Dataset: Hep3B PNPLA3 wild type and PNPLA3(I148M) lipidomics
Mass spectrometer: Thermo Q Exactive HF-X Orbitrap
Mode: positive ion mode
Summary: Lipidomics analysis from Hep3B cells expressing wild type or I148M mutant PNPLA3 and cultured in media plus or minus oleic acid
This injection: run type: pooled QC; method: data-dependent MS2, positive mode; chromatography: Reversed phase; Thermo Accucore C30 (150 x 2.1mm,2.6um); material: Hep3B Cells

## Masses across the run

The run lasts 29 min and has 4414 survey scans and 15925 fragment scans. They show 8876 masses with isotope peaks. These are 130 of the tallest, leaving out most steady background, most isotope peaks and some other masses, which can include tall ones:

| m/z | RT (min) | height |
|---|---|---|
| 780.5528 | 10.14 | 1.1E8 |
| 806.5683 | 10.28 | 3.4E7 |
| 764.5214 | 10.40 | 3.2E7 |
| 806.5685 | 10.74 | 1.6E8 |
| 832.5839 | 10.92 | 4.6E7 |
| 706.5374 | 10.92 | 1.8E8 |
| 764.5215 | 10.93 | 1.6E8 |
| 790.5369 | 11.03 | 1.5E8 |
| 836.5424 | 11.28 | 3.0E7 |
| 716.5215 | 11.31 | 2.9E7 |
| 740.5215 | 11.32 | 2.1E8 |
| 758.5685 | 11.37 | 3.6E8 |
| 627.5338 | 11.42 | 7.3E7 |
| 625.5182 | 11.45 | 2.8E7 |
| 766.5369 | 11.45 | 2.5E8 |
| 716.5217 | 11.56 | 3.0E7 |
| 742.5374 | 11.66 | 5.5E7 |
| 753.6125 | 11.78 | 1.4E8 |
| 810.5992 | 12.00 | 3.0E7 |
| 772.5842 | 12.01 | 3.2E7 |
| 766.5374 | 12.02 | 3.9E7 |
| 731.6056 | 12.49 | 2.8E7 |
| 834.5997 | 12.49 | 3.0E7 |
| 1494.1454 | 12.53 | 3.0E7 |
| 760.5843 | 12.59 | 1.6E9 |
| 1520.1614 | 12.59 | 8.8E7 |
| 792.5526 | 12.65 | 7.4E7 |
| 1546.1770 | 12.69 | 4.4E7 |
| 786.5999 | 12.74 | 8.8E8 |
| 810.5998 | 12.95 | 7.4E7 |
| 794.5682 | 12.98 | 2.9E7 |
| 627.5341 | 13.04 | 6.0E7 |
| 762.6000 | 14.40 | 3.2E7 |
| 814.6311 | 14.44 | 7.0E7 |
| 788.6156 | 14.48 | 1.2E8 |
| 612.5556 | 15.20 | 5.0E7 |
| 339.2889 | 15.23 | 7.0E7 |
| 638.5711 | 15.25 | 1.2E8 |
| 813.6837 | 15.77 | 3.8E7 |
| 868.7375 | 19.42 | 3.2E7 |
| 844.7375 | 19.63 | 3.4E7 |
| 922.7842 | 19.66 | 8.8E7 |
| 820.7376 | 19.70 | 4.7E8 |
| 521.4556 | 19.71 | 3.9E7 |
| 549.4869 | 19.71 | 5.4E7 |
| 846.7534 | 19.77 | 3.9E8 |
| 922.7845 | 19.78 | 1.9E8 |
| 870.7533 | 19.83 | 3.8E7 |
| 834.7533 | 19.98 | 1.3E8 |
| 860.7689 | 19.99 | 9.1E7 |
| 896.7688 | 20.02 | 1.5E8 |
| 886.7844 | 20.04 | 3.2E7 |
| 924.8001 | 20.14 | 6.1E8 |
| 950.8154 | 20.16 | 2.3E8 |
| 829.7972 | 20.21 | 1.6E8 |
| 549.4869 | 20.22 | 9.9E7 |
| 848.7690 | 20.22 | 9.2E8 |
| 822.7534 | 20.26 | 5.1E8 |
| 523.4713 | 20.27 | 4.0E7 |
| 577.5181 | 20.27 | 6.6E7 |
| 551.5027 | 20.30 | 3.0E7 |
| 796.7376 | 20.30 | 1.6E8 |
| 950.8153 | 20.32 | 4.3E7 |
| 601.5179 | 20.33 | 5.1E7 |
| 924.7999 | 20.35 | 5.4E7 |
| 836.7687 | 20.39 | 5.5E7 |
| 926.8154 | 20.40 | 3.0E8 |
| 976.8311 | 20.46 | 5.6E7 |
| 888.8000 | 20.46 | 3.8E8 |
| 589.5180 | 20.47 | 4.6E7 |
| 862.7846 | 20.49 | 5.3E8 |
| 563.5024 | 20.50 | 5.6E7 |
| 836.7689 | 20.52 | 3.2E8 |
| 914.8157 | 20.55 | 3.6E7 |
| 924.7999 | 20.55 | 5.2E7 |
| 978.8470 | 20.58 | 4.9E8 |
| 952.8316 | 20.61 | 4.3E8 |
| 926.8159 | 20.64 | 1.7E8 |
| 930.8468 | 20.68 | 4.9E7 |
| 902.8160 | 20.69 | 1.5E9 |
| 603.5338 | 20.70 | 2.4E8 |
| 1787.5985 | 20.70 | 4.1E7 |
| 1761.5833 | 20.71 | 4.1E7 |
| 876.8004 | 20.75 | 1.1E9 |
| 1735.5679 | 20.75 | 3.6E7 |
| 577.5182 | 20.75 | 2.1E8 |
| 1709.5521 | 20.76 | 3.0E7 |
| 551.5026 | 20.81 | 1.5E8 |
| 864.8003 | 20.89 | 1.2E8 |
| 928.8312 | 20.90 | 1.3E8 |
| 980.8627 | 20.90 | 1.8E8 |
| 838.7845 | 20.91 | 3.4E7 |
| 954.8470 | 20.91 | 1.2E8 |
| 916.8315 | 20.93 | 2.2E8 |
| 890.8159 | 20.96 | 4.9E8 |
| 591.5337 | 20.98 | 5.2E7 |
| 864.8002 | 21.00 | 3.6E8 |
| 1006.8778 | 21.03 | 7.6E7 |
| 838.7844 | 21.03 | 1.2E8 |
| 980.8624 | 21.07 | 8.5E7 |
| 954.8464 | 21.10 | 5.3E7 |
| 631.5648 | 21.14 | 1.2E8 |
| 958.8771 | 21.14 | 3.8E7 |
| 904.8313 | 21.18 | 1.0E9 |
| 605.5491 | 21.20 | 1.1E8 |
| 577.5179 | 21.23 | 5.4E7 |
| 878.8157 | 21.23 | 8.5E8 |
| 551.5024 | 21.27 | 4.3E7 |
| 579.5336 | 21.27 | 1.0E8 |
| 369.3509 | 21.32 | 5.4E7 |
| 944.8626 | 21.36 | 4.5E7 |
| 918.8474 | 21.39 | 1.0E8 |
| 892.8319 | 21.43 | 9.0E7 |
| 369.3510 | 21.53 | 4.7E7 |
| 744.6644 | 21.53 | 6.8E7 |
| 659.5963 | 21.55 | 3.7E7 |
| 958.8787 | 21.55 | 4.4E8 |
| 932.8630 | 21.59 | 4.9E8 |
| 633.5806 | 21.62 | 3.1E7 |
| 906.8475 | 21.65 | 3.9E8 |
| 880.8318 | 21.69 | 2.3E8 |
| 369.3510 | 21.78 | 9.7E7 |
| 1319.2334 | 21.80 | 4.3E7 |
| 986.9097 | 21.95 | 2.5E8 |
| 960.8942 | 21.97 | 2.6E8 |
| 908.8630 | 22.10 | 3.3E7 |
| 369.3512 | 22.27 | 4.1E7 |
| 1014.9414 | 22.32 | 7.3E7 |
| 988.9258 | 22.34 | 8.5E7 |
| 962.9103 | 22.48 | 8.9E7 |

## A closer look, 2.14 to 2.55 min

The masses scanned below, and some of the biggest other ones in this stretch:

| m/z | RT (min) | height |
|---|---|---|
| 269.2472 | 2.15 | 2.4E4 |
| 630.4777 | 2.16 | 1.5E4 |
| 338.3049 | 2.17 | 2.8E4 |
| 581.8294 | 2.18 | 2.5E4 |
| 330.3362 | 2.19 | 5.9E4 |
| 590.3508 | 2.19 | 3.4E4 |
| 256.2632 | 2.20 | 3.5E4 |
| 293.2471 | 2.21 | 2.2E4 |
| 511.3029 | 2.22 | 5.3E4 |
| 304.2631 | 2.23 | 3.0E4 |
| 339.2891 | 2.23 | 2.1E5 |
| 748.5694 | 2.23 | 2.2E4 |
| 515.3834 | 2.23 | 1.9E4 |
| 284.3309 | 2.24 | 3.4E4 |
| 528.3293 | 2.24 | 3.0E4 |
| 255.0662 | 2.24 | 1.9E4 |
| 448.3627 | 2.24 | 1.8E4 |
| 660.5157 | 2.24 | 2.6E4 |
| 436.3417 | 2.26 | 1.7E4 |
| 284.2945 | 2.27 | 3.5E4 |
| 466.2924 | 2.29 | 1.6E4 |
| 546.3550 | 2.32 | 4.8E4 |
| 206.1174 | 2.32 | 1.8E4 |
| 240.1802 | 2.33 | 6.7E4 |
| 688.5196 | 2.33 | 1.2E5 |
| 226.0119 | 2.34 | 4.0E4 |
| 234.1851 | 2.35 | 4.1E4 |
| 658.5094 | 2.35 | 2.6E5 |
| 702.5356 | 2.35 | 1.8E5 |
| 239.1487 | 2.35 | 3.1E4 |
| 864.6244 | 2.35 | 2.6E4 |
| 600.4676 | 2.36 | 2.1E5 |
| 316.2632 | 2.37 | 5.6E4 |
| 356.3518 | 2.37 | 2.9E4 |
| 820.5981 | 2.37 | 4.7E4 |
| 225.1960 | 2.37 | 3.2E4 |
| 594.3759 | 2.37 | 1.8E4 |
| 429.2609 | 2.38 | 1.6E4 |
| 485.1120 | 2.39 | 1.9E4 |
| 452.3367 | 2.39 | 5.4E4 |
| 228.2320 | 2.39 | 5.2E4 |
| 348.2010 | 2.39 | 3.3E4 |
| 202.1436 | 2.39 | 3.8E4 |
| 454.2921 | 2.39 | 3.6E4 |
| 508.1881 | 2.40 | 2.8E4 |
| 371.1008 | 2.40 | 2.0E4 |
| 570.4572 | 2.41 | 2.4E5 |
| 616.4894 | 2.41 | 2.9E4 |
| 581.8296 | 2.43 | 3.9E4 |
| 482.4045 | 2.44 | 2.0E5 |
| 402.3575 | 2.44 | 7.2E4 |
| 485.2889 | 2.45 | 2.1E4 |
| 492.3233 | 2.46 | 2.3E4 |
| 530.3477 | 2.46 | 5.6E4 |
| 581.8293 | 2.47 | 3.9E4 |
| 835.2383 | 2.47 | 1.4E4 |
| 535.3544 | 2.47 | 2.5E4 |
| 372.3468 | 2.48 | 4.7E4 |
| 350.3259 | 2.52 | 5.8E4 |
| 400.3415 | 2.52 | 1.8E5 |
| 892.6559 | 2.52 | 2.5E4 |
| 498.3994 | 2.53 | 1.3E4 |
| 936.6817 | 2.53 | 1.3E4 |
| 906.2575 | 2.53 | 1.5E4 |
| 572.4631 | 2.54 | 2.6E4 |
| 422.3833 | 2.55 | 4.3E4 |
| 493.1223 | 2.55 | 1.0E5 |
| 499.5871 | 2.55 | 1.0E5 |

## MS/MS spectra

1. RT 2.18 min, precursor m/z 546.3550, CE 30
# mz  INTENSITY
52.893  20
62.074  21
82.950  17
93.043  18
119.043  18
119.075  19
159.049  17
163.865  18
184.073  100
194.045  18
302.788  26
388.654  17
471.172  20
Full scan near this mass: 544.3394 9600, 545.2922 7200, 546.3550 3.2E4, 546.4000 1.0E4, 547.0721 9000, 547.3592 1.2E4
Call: Candidate ion formulas, none certain: C28H53NO7P+, score 0.10. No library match.

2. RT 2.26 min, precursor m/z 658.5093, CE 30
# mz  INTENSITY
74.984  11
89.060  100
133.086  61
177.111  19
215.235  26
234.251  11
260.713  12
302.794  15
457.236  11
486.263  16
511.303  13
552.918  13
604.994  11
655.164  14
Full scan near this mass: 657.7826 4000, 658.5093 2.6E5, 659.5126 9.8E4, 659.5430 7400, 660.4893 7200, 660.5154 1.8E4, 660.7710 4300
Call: C33H72NO11+; most likely C33H68O11 as [M+NH4]+. No structure assigned.

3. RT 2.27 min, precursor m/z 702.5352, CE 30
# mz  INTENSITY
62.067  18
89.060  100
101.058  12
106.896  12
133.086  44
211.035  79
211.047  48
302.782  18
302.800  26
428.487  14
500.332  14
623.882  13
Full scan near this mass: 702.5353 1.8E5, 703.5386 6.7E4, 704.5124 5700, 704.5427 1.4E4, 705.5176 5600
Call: Ion formula probably C35H76NO12+.

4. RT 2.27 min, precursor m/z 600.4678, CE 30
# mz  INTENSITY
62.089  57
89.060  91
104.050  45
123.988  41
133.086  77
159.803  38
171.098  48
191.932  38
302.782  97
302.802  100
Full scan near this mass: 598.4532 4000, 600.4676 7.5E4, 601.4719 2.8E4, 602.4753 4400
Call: Ion formula probably C30H66NO10+. Some main peaks are unassigned, so the spectrum may be mixed.

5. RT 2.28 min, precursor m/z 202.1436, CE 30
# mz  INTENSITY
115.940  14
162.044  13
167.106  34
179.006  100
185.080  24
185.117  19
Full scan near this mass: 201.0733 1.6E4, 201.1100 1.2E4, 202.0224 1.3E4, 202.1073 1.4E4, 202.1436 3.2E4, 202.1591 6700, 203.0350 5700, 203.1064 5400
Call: Ion formula probably C10H20NO3+. The call may need more than this one scan. The spectrum may be mixed.

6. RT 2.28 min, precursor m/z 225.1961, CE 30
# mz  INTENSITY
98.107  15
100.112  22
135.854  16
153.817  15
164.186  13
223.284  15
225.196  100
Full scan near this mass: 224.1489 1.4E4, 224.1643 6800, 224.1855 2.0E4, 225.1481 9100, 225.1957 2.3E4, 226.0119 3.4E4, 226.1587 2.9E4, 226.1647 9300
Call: Tentatively Dicyclohexylurea, O=C(NC1CCCCC1)NC1CCCCC1 (C13H24N2O, [M+H]+). The spectrum may be mixed.

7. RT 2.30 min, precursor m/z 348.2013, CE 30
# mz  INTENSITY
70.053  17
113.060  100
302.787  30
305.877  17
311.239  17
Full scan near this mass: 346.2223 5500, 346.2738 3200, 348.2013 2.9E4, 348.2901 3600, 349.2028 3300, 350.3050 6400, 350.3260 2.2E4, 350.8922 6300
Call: C16H30NO7+; most likely C16H26O7 as [M+NH4]+. No structure assigned. Confidence 0.72. Class: Carboxylic acids and derivatives.
Peak assignments:
  113.060: C6H9O2+
Chance of each structure for C16H26O7 [M+NH4]+:
  0.48 Tetraethylene glycol dimethacrylate, C=C(C)C(=O)OCCOCCOCCOCCOC(=O)C(=C)C
  0.52 other

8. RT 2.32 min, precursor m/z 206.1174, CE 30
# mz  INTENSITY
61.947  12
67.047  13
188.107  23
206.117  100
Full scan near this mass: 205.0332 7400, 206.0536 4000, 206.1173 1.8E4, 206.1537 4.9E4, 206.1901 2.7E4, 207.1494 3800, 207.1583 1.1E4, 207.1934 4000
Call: Ion formula probably C12H16NO2+. The spectrum may be mixed.

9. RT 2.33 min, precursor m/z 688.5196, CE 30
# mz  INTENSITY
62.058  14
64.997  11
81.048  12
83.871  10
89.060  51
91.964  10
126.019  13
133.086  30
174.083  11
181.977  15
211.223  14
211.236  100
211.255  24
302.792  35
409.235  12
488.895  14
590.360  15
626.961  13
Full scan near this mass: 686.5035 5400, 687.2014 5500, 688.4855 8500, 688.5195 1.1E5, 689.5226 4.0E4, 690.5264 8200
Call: No confident formula. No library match.

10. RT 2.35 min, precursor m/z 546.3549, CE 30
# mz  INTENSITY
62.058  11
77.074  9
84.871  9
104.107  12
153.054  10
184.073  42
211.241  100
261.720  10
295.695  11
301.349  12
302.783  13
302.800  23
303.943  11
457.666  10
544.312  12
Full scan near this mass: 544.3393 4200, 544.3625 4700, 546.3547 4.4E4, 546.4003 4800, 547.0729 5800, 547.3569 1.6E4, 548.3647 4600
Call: lysophosphatidylcholine; LPC 20:3; C28H52NO7P; [M+H]+. Double-bond position and branching are not determined.
Peak assignments:
  104.107: C5H14NO+
  184.073: C5H15NO4P+

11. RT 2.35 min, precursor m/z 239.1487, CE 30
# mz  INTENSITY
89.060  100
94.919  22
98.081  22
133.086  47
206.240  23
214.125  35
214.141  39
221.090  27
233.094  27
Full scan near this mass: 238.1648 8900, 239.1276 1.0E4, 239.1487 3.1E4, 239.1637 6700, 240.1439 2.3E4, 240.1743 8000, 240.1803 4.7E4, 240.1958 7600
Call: Tentatively pentaethylene glycol, OCCOCCOCCOCCOCCO (C10H22O6, [M+H]+).

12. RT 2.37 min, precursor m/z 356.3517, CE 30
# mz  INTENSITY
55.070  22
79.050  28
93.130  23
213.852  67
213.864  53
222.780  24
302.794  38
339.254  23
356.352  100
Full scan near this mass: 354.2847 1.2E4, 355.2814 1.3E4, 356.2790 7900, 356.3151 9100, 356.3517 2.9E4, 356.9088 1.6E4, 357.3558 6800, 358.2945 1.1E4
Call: Ion formula probably C22H46NO2+. Some main peaks are unassigned, so the spectrum may be mixed.

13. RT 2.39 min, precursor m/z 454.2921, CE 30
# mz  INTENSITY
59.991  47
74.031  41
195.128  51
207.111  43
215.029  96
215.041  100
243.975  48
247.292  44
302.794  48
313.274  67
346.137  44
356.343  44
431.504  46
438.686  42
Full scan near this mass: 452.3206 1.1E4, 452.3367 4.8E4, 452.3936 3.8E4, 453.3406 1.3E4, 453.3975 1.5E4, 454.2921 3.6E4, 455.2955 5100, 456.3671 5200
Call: [M+H]+ of LPE 16:0, C21H44NO7P (rule-based lipid annotation). Branching and the place of the chain on the backbone are not determined.
Peak assignments:
  313.274: C19H37O3+

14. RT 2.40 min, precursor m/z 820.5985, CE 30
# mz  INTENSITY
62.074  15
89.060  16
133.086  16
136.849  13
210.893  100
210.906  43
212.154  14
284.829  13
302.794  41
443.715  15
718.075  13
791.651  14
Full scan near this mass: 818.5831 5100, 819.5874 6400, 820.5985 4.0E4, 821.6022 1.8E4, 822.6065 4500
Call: No confident formula. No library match.

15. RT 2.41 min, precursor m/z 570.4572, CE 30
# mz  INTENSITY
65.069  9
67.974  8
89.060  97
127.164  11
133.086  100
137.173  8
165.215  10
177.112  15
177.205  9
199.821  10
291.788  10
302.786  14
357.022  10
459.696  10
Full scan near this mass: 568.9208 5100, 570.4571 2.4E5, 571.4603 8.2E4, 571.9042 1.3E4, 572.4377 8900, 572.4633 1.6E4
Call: Ion formula probably C29H64NO9+. The call may need more than this one scan. Confidence 0.76.
Peak assignments:
  89.060: C4H9O2+
  133.086: C6H13O3+
  177.112: C8H17O4+

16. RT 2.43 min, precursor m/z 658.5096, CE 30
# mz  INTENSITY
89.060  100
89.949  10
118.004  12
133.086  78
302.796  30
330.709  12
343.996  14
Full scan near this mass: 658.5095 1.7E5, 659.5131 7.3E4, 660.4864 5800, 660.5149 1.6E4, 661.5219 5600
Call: Ion formula probably C33H72NO11+. Confidence 0.57.
Peak assignments:
  89.060: C4H9O2+
  133.086: C6H13O3+
Chance of each structure for C33H68O11 [M+NH4]+:
  0.22 C13-Alcohol-10-ethoxylate, CCCCCCCCCCCCCOCCOCCOCCOCCOCCOCCOCCOCCOCCOCCO
  0.78 other

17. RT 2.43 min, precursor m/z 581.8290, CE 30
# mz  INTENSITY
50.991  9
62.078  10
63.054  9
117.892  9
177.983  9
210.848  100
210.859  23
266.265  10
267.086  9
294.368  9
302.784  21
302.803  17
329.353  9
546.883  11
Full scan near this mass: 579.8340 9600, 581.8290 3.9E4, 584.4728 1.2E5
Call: Reads as inorganic or metal-containing ion. Confidence 0.65.

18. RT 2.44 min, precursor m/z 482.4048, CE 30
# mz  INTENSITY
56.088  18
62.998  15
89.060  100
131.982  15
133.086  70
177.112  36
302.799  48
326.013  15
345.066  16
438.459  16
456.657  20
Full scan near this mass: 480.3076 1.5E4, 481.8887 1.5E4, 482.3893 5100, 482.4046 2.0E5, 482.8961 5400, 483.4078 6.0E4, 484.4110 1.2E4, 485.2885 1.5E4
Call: Ion formula probably C25H56NO7+. The call may need more than this one scan. Confidence 0.82.
Chance of each structure for C25H52O7 [M+NH4]+:
  0.18 CCCCCCCCCCCCCOCCOCCOCCOCCOCCOCCO
  0.04 CCCCCCCCCCCC(C)OCCOCCOCCOCCOCCOCCO (in silico)
  0.78 other

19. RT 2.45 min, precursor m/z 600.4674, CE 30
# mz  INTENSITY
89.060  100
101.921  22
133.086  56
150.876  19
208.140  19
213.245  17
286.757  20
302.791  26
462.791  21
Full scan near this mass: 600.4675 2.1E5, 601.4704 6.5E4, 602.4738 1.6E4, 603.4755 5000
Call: [M+NH4]+ of C30H62O10: Polidocanol, CCCCCCCCCCCCOCCOCCOCCOCCOCCOCCOCCOCCOCCO, or an isomer much like it. Confidence 0.99.
Peak assignments:
  89.060: C4H9O2+
  133.086: C6H13O3+
Chance of each structure for C30H62O10 [M+NH4]+:
  0.47 Polidocanol, CCCCCCCCCCCCOCCOCCOCCOCCOCCOCCOCCOCCOCCO
  0.09 CCCCCCOCCOCCOCCOCCOCCOCCOCCOCCOCCOCCCCCC
  0.08 CCCCCCCOCCOCCOCCOCCOCCOCCOCCOCCOCCOCCCCC
  0.03 CCCCCCCCOCCOCCOCCOCCOCCOCCOCCOCCOCCOCCCC
  0.33 other

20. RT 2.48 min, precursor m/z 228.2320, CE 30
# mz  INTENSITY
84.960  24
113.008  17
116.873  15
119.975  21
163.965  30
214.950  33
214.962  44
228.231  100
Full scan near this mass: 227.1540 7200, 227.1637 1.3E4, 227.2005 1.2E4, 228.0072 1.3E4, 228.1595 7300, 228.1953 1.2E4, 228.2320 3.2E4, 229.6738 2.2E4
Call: Ion formula probably C14H30NO+. The call may need more than this one scan. Some main peaks are unassigned, so the spectrum may be mixed. The spectrum may be mixed.

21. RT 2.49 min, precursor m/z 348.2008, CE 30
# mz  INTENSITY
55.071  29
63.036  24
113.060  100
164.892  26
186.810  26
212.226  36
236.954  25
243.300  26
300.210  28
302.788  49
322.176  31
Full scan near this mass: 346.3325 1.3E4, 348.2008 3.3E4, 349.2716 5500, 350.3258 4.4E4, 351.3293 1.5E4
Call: Ion formula probably C16H30NO7+. A better scan would help confirm this. Some main peaks are unassigned, so the spectrum may be mixed.

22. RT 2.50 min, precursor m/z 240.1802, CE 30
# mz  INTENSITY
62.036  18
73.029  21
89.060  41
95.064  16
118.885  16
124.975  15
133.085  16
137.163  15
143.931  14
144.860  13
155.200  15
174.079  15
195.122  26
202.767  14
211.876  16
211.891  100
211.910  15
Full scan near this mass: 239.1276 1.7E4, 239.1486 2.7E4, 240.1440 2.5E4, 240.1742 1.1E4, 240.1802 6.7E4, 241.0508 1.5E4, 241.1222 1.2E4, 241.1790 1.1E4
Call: Ion formula probably C10H26NO5+. The call may need more than this one scan. Some main peaks are unassigned, so the spectrum may be mixed.

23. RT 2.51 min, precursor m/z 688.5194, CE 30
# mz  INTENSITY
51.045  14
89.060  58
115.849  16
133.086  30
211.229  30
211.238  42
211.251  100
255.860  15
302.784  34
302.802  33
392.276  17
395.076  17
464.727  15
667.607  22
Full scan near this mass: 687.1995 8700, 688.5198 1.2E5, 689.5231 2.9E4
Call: No confident formula. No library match.

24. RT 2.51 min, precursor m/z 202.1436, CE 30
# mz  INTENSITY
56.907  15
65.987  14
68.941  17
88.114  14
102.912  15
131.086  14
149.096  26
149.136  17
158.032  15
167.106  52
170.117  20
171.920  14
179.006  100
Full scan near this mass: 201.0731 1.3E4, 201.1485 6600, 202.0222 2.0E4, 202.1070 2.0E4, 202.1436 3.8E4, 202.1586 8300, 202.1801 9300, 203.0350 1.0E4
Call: Ion formula probably C10H20NO3+. The call may need more than this one scan. The spectrum may be mixed.

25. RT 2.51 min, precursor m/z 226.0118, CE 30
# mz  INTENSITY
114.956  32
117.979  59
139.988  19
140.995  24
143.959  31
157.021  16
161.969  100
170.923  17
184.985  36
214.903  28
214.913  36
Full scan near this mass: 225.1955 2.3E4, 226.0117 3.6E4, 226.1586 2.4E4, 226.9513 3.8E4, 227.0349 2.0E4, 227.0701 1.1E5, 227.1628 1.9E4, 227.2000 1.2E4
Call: Reads as inorganic or metal-containing ion. Confidence 0.80. The spectrum may be mixed.

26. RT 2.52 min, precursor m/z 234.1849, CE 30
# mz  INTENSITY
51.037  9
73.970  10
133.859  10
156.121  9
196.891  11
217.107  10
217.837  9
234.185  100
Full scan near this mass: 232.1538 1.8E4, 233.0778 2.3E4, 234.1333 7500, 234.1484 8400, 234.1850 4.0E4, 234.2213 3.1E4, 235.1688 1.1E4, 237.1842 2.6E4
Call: Ion formula probably C15H24NO+. The spectrum may be mixed.

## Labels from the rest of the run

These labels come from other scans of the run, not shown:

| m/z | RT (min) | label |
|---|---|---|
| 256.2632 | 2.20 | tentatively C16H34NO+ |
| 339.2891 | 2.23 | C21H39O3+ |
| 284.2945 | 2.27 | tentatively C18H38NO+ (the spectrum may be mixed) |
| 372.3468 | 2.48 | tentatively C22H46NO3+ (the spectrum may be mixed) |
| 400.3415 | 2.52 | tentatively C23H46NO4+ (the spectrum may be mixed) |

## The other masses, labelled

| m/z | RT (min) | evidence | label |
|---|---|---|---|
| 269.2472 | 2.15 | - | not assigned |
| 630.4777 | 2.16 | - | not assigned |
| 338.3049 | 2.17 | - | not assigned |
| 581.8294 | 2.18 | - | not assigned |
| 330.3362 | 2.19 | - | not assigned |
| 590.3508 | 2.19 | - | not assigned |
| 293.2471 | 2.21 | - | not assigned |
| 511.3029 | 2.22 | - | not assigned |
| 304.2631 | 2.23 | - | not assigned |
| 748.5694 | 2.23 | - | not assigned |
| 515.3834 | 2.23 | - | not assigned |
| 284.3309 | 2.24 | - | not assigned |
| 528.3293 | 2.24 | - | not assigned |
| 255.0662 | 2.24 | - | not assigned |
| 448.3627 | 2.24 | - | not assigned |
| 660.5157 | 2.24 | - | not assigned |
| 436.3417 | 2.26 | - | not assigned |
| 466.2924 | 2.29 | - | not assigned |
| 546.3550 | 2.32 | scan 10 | LPC 20:3, C28H52NO7P [M+H]+ |
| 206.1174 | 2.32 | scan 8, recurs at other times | tentatively C12H16NO2+ (the spectrum may be mixed) (perhaps background, or a peak's tail) |
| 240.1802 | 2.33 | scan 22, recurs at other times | tentatively C10H26NO5+ (the spectrum may be mixed) (perhaps background, or a peak's tail) |
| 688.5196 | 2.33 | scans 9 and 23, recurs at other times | not assigned (perhaps background, or a peak's tail) |
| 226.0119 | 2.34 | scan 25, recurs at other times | probably an inorganic or metal-containing ion (perhaps background, or a peak's tail) |
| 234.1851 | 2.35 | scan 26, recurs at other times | tentatively C15H24NO+ (the spectrum may be mixed) (perhaps background, or a peak's tail) |
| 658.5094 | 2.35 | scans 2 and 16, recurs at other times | probably C33H68O11 [M+NH4]+ (perhaps background, or a peak's tail) |
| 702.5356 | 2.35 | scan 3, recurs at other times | tentatively C35H76NO12+ (perhaps background, or a peak's tail) |
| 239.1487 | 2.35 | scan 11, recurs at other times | tentatively pentaethylene glycol, C10H22O6 [M+H]+, usually a lab contaminant (perhaps background, or a peak's tail) |
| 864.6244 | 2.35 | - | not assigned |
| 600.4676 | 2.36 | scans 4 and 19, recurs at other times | Polidocanol or an isomer, C30H62O10 [M+NH4]+, usually a lab contaminant (perhaps background, or a peak's tail) |
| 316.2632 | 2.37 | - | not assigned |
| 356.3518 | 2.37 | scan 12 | tentatively C22H46NO2+ (the spectrum may be mixed) |
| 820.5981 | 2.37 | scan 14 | not assigned |
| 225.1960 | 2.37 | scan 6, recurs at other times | tentatively Dicyclohexylurea, C13H24N2O [M+H]+ (the spectrum may be mixed), usually a lab contaminant (perhaps background, or a peak's tail) |
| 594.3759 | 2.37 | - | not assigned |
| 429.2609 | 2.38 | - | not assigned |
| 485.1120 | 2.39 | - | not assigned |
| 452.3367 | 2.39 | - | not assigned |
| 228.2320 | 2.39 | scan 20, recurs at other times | tentatively C14H30NO+ (the spectrum may be mixed) (perhaps background, or a peak's tail) |
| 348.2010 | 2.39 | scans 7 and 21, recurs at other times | probably C16H26O7 [M+NH4]+ (perhaps background, or a peak's tail) |
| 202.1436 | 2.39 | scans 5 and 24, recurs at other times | tentatively C10H20NO3+ (the spectrum may be mixed) (perhaps background, or a peak's tail) |
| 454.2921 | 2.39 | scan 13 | LPE 16:0, C21H44NO7P [M+H]+ |
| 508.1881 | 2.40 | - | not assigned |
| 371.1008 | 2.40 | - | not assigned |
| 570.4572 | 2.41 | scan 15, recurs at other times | tentatively C29H64NO9+ (perhaps background, or a peak's tail) |
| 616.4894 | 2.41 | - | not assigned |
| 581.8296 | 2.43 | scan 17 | probably an inorganic or metal-containing ion |
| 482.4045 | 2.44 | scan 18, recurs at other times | tentatively C25H56NO7+ (perhaps background, or a peak's tail) |
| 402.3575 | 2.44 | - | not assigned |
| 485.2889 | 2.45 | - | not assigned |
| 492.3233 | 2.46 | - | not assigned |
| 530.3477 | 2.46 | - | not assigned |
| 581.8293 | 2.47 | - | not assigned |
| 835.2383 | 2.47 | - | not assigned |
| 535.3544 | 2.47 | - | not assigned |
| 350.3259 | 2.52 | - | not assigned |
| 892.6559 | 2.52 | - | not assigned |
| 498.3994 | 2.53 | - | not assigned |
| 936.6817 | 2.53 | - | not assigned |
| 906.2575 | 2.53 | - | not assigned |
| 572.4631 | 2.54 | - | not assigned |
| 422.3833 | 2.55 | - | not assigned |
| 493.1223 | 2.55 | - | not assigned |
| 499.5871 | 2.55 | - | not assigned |